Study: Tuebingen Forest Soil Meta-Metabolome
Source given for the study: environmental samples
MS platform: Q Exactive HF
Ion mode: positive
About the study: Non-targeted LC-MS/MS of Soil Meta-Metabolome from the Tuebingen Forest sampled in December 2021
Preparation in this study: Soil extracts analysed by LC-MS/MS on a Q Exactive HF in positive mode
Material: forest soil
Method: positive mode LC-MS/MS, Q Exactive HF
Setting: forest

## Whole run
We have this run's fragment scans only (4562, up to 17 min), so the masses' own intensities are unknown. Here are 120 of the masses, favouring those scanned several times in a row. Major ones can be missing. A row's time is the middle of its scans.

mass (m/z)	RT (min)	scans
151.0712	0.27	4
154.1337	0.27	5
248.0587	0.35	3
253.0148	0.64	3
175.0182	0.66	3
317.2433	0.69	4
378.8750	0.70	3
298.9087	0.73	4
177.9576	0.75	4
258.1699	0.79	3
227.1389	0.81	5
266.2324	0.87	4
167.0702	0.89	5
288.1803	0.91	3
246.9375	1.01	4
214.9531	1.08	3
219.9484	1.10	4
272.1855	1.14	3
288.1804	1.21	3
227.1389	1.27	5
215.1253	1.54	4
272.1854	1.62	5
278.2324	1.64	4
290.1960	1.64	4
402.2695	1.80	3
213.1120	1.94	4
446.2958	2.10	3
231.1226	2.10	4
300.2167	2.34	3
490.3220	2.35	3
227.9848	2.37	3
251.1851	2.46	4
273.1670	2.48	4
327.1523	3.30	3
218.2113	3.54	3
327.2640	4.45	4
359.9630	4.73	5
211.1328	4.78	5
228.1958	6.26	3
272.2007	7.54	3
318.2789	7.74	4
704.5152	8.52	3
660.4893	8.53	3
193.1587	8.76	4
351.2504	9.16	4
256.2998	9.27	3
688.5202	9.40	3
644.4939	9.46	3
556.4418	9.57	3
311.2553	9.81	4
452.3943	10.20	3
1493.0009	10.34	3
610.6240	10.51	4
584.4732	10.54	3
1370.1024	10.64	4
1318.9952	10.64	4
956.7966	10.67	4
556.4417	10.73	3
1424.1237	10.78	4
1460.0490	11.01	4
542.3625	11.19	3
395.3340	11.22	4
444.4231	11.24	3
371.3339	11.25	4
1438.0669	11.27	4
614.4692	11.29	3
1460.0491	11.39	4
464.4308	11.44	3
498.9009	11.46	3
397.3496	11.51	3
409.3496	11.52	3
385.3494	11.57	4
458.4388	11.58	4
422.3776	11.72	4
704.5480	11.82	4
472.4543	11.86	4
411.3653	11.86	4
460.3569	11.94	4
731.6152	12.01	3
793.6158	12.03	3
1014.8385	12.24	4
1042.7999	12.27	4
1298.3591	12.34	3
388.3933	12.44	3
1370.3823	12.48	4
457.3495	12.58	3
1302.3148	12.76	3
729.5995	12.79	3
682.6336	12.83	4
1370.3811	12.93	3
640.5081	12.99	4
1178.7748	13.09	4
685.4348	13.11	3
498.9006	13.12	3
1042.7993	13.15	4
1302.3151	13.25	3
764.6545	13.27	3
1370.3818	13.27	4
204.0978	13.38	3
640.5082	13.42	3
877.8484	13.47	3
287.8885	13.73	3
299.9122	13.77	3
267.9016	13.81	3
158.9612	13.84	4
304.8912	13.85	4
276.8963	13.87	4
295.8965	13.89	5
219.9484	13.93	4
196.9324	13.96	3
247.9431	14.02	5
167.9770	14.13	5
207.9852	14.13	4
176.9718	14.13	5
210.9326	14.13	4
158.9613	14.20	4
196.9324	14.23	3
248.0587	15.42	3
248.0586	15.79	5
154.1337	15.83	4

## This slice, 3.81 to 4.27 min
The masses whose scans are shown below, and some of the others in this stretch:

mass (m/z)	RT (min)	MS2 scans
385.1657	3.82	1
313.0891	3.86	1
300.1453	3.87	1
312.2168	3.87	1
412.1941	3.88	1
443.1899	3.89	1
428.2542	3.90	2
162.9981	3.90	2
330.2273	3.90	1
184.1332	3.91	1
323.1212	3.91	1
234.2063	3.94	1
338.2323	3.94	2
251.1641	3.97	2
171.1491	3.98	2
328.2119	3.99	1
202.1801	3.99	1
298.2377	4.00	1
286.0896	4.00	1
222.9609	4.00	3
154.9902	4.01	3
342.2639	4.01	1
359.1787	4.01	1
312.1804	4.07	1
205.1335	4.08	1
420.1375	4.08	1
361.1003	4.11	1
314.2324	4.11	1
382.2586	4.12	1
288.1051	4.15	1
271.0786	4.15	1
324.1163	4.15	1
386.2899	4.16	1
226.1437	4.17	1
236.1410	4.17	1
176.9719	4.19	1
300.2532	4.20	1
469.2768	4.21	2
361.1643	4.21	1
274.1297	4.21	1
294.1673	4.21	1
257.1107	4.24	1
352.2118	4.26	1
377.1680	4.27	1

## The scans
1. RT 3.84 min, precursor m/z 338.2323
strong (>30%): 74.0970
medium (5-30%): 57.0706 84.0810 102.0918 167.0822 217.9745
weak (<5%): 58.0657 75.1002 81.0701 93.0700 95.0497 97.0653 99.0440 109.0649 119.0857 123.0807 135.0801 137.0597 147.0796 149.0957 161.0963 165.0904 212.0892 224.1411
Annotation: Likely formula C19H31NO4 ([M+H]+, ion C19H32NO4+). Confidence 0.74.
Peaks: m/z 57.0706 C4H9+; m/z 74.0970 C4H12N+; m/z 84.0810 C5H10N+; m/z 102.0918 C5H12NO+
Chance of each structure for C19H31NO4 [M+H]+: CCN(CCO)CC1C(=O)OC2C1CCC(C)=CCCC1(C)OC21 (15%); something else (85%)

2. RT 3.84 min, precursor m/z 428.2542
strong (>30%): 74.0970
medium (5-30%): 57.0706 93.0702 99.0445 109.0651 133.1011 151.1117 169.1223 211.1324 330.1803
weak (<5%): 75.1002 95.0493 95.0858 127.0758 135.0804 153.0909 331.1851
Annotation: Ranked ion formulas (unconfirmed): C24H34N3O4+, score 0.64. Top candidate: [M+H]+ of C24H33N3O4. Assuming C24H34N3O4+: assigned ions: 169.1223 C10H17O2+, 153.0909 C9H13O2+, 151.1117 C10H15O+, 135.0804 C9H11O+, 133.1011 C10H13+, 109.0651 C7H9O+, 99.0445 C5H7O2+, 95.0493 C6H7O+, 93.0702 C7H9+, 74.0970 C4H12N+, 57.0706 C4H9+.

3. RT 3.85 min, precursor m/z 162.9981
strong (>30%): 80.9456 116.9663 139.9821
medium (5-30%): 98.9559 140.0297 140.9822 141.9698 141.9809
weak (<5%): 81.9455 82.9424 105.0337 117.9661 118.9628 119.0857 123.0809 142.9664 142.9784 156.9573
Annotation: Reads as inorganic or metal-containing ion. Confidence 0.80.

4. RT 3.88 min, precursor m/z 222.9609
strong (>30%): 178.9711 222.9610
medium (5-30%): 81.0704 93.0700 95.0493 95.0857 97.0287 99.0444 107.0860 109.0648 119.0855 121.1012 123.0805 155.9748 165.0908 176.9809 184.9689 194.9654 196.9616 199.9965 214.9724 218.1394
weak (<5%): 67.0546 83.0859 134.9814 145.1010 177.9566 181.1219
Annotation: Precursor loses CO2 to 178.9711.

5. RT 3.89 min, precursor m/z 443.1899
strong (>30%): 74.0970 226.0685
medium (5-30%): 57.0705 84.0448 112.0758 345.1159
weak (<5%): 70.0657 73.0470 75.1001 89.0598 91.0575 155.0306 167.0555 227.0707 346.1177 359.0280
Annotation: Small ions: 112.0758 C6H10NO+, 84.0448 C4H6NO+, 74.0970 C4H12N+.

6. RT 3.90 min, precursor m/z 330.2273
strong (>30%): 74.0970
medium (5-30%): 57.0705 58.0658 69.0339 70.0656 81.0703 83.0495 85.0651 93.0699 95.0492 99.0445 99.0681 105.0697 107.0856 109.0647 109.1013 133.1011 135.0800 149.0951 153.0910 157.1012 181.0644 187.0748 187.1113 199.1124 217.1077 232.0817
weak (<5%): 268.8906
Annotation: Tentative composition C17H32NO5+. Confidence 0.80.
Peaks: m/z 57.0705 C4H9+; m/z 69.0339 C4H5O+; m/z 81.0703 C6H9+; m/z 83.0495 C5H7O+; m/z 85.0651 C5H9O+; m/z 93.0699 C7H9+; m/z 95.0492 C6H7O+; m/z 99.0445 C5H7O2+; m/z 105.0697 C8H9+; m/z 107.0856 C8H11+; m/z 109.0647 C7H9O+; m/z 109.1013 C8H13+; m/z 133.1011 C10H13+; m/z 135.0800 C9H11O+; m/z 153.0910 C9H13O2+; m/z 157.1012 C12H13+; m/z 199.1124 C14H15O+; m/z 217.1077 C10H17O5+

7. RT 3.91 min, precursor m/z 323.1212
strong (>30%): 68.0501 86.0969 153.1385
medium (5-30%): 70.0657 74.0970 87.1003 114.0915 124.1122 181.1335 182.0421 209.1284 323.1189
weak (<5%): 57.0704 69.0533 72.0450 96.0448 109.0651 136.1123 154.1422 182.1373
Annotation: Small ions: 124.1122 C8H14N+, 114.0915 C6H12NO+, 86.0969 C5H12N+, 74.0970 C4H12N+, 70.0657 C4H8N+, 68.0501 C4H6N+.

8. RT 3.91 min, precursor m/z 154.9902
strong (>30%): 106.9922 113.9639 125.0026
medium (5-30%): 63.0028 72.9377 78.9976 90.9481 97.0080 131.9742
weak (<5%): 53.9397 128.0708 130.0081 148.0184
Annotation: Reads as iron adduct ion (FeC4H7N2O+). This scan alone may not settle the call. Confidence 0.89.

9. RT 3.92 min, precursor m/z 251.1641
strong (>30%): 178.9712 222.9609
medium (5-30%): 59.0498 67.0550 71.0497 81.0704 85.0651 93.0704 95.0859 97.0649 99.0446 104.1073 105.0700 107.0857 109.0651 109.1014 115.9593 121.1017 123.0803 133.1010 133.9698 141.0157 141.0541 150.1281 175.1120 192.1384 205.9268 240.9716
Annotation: The ion is C15H23O3+. Confidence 0.95.
Peaks: m/z 59.0498 C3H7O+; m/z 67.0550 C5H7+; m/z 71.0497 C4H7O+; m/z 81.0704 C6H9+; m/z 85.0651 C5H9O+; m/z 93.0704 C7H9+; m/z 95.0859 C7H11+; m/z 97.0649 C6H9O+; m/z 99.0446 C5H7O2+; m/z 105.0700 C8H9+; m/z 107.0857 C8H11+; m/z 109.0651 C7H9O+; m/z 109.1014 C8H13+; m/z 121.1017 C9H13+; m/z 123.0803 C8H11O+; m/z 133.1010 C10H13+; m/z 141.0541 C7H9O3+; m/z 175.1120 C12H15O+ (loss of C3H8O2)

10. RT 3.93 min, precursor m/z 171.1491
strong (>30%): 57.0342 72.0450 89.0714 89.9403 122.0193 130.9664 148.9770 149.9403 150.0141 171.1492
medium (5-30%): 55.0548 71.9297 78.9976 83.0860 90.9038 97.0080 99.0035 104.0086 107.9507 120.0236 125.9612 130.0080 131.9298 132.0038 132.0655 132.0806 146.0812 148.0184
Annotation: The ion is C9H19N2O+. Some main peaks are unassigned, so the spectrum may be mixed.

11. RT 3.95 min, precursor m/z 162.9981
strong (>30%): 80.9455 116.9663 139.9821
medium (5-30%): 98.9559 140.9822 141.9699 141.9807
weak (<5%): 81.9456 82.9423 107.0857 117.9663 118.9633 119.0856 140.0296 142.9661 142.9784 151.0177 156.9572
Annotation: Reads as inorganic or metal-containing ion. Confidence 0.80.

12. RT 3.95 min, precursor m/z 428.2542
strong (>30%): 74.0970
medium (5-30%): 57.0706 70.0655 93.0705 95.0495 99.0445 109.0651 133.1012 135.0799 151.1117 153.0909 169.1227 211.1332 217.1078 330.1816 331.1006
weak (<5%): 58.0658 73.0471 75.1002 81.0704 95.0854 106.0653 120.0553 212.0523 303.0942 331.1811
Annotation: Ranked ion formulas (unconfirmed): C24H34N3O4+, score 0.73. Top candidate: [M+H]+ of C24H33N3O4. Assuming C24H34N3O4+: assigned product ions: 330.1816 C18H24N3O3+, 211.1332 C12H19O3+, 169.1227 C10H17O2+, 153.0909 C9H13O2+, 151.1117 C10H15O+, 135.0799 C9H11O+, 133.1012 C10H13+, 109.0651 C7H9O+, 99.0445 C5H7O2+, 95.0495 C6H7O+, 93.0705 C7H9+, 74.0970 C4H12N+, 70.0655 C4H8N+, 57.0706 C4H9+.

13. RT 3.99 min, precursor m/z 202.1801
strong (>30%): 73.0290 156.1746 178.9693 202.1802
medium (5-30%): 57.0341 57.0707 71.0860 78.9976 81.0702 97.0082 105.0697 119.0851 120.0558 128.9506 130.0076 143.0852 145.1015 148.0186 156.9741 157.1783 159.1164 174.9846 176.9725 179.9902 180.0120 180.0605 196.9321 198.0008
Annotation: The ion is C11H24NO2+. Confidence 0.97.
Peaks: m/z 57.0341 C3H5O+; m/z 57.0707 C4H9+; m/z 71.0860 C5H11+; m/z 73.0290 C3H5O2+; m/z 81.0702 C6H9+; m/z 105.0697 C8H9+; m/z 156.1746 C10H22N+ (loss of CH2O2); m/z 202.1802 C11H24NO2+ precursor

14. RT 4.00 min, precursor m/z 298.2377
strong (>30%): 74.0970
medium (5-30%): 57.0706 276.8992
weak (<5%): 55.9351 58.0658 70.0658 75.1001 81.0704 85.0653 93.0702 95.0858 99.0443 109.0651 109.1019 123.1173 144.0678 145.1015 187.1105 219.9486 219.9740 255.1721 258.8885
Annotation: Likely formula C17H31NO3 ([M+H]+, ion C17H32NO3+). Confidence 0.83.
Peaks: m/z 57.0706 C4H9+; m/z 74.0970 C4H12N+

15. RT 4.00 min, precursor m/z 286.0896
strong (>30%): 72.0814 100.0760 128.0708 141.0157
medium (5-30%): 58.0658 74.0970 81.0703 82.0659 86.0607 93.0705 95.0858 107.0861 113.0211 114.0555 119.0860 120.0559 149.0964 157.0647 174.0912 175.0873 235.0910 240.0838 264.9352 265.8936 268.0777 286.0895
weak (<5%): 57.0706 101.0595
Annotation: Small ions: 128.0708 C6H10NO2+, 120.0559 C6H6N3+, 119.0860 C9H11+, 114.0555 C5H8NO2+, 107.0861 C8H11+, 100.0760 C5H10NO+, 95.0858 C7H11+, 93.0705 C7H9+, 86.0607 C4H8NO+, 81.0703 C6H9+, 74.0970 C4H12N+, 72.0814 C4H10N+.

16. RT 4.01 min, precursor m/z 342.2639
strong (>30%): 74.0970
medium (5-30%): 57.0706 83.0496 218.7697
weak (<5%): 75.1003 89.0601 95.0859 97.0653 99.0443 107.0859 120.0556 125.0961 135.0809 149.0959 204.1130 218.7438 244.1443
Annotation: The ion is C19H36NO4+. Confidence 0.97.
Peaks: m/z 57.0706 C4H9+; m/z 74.0970 C4H12N+; m/z 83.0496 C5H7O+; m/z 149.0959 C10H13O+

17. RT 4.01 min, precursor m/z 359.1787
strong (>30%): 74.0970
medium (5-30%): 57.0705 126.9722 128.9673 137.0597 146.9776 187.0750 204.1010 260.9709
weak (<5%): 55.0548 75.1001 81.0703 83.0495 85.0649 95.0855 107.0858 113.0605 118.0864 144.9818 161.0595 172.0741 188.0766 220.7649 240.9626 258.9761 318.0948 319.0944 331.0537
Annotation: Ranked ion formulas (unconfirmed): C20H27N2O2S+, score 0.21. Small ions: 74.0970 C4H12N+, 57.0705 C4H9+.

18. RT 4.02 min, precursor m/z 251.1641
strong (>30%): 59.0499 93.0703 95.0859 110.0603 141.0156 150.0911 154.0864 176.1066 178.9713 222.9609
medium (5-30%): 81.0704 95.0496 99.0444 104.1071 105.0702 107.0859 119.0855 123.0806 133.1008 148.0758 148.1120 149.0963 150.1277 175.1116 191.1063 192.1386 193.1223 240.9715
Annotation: Tentative composition C15H23O3+. Confidence 0.81.
Peaks: m/z 59.0499 C3H7O+; m/z 81.0704 C6H9+; m/z 93.0703 C7H9+; m/z 95.0496 C6H7O+; m/z 95.0859 C7H11+; m/z 99.0444 C5H7O2+; m/z 105.0702 C8H9+; m/z 107.0859 C8H11+; m/z 119.0855 C9H11+; m/z 123.0806 C8H11O+; m/z 133.1008 C10H13+; m/z 149.0963 C10H13O+; m/z 175.1116 C12H15O+ (loss of C3H8O2); m/z 191.1063 C12H15O2+ (loss of C3H8O); m/z 193.1223 C12H17O2+ (loss of C3H6O)

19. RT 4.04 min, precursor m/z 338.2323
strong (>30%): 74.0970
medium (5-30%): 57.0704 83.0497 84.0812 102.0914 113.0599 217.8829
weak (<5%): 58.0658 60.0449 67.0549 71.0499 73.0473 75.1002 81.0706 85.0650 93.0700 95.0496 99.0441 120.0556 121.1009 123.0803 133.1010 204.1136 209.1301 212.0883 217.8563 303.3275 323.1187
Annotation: The ion is C19H32NO4+. Confidence 0.99.
Peaks: m/z 57.0704 C4H9+; m/z 83.0497 C5H7O+; m/z 95.0496 C6H7O+; m/z 113.0599 C6H9O2+

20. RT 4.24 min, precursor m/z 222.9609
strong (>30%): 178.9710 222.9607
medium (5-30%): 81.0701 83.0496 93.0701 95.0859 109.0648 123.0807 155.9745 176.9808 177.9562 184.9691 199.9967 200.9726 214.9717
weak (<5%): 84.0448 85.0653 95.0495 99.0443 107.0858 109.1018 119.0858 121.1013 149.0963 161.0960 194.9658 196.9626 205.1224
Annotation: Precursor loses CO2 to 178.9710.

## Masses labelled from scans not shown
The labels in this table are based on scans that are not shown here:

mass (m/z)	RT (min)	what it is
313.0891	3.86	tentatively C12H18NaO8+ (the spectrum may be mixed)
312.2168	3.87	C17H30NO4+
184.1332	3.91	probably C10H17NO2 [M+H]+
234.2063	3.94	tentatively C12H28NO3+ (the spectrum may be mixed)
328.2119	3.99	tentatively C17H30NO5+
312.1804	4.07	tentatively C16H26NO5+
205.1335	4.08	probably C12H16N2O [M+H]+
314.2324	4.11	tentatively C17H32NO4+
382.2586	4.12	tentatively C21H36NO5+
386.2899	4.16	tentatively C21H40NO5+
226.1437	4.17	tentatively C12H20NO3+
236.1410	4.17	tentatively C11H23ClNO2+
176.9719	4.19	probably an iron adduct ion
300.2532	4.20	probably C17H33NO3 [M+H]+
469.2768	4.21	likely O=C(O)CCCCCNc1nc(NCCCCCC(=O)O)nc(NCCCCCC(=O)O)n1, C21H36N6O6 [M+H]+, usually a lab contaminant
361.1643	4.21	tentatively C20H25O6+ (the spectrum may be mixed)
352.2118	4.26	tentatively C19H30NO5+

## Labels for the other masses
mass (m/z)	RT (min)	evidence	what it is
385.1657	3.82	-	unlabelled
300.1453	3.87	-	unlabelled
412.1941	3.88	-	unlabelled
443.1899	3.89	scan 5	unlabelled
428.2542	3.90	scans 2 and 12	unlabelled
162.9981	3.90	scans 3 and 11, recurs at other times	probably an inorganic or metal-containing ion (perhaps background, or a peak's tail)
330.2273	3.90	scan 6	tentatively C17H32NO5+
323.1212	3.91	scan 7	unlabelled
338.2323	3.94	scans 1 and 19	probably C19H31NO4 [M+H]+
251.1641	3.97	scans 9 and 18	C15H23O3+
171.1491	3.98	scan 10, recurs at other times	probably C9H19N2O+ (the spectrum may be mixed) (perhaps background, or a peak's tail)
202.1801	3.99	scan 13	C11H24NO2+
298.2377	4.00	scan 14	probably C17H31NO3 [M+H]+
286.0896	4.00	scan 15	unlabelled
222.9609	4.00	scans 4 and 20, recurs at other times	unlabelled (perhaps background, or a peak's tail)
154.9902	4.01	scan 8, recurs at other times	probably an iron adduct ion (perhaps background, or a peak's tail)
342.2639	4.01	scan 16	C19H36NO4+
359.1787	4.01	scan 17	unlabelled
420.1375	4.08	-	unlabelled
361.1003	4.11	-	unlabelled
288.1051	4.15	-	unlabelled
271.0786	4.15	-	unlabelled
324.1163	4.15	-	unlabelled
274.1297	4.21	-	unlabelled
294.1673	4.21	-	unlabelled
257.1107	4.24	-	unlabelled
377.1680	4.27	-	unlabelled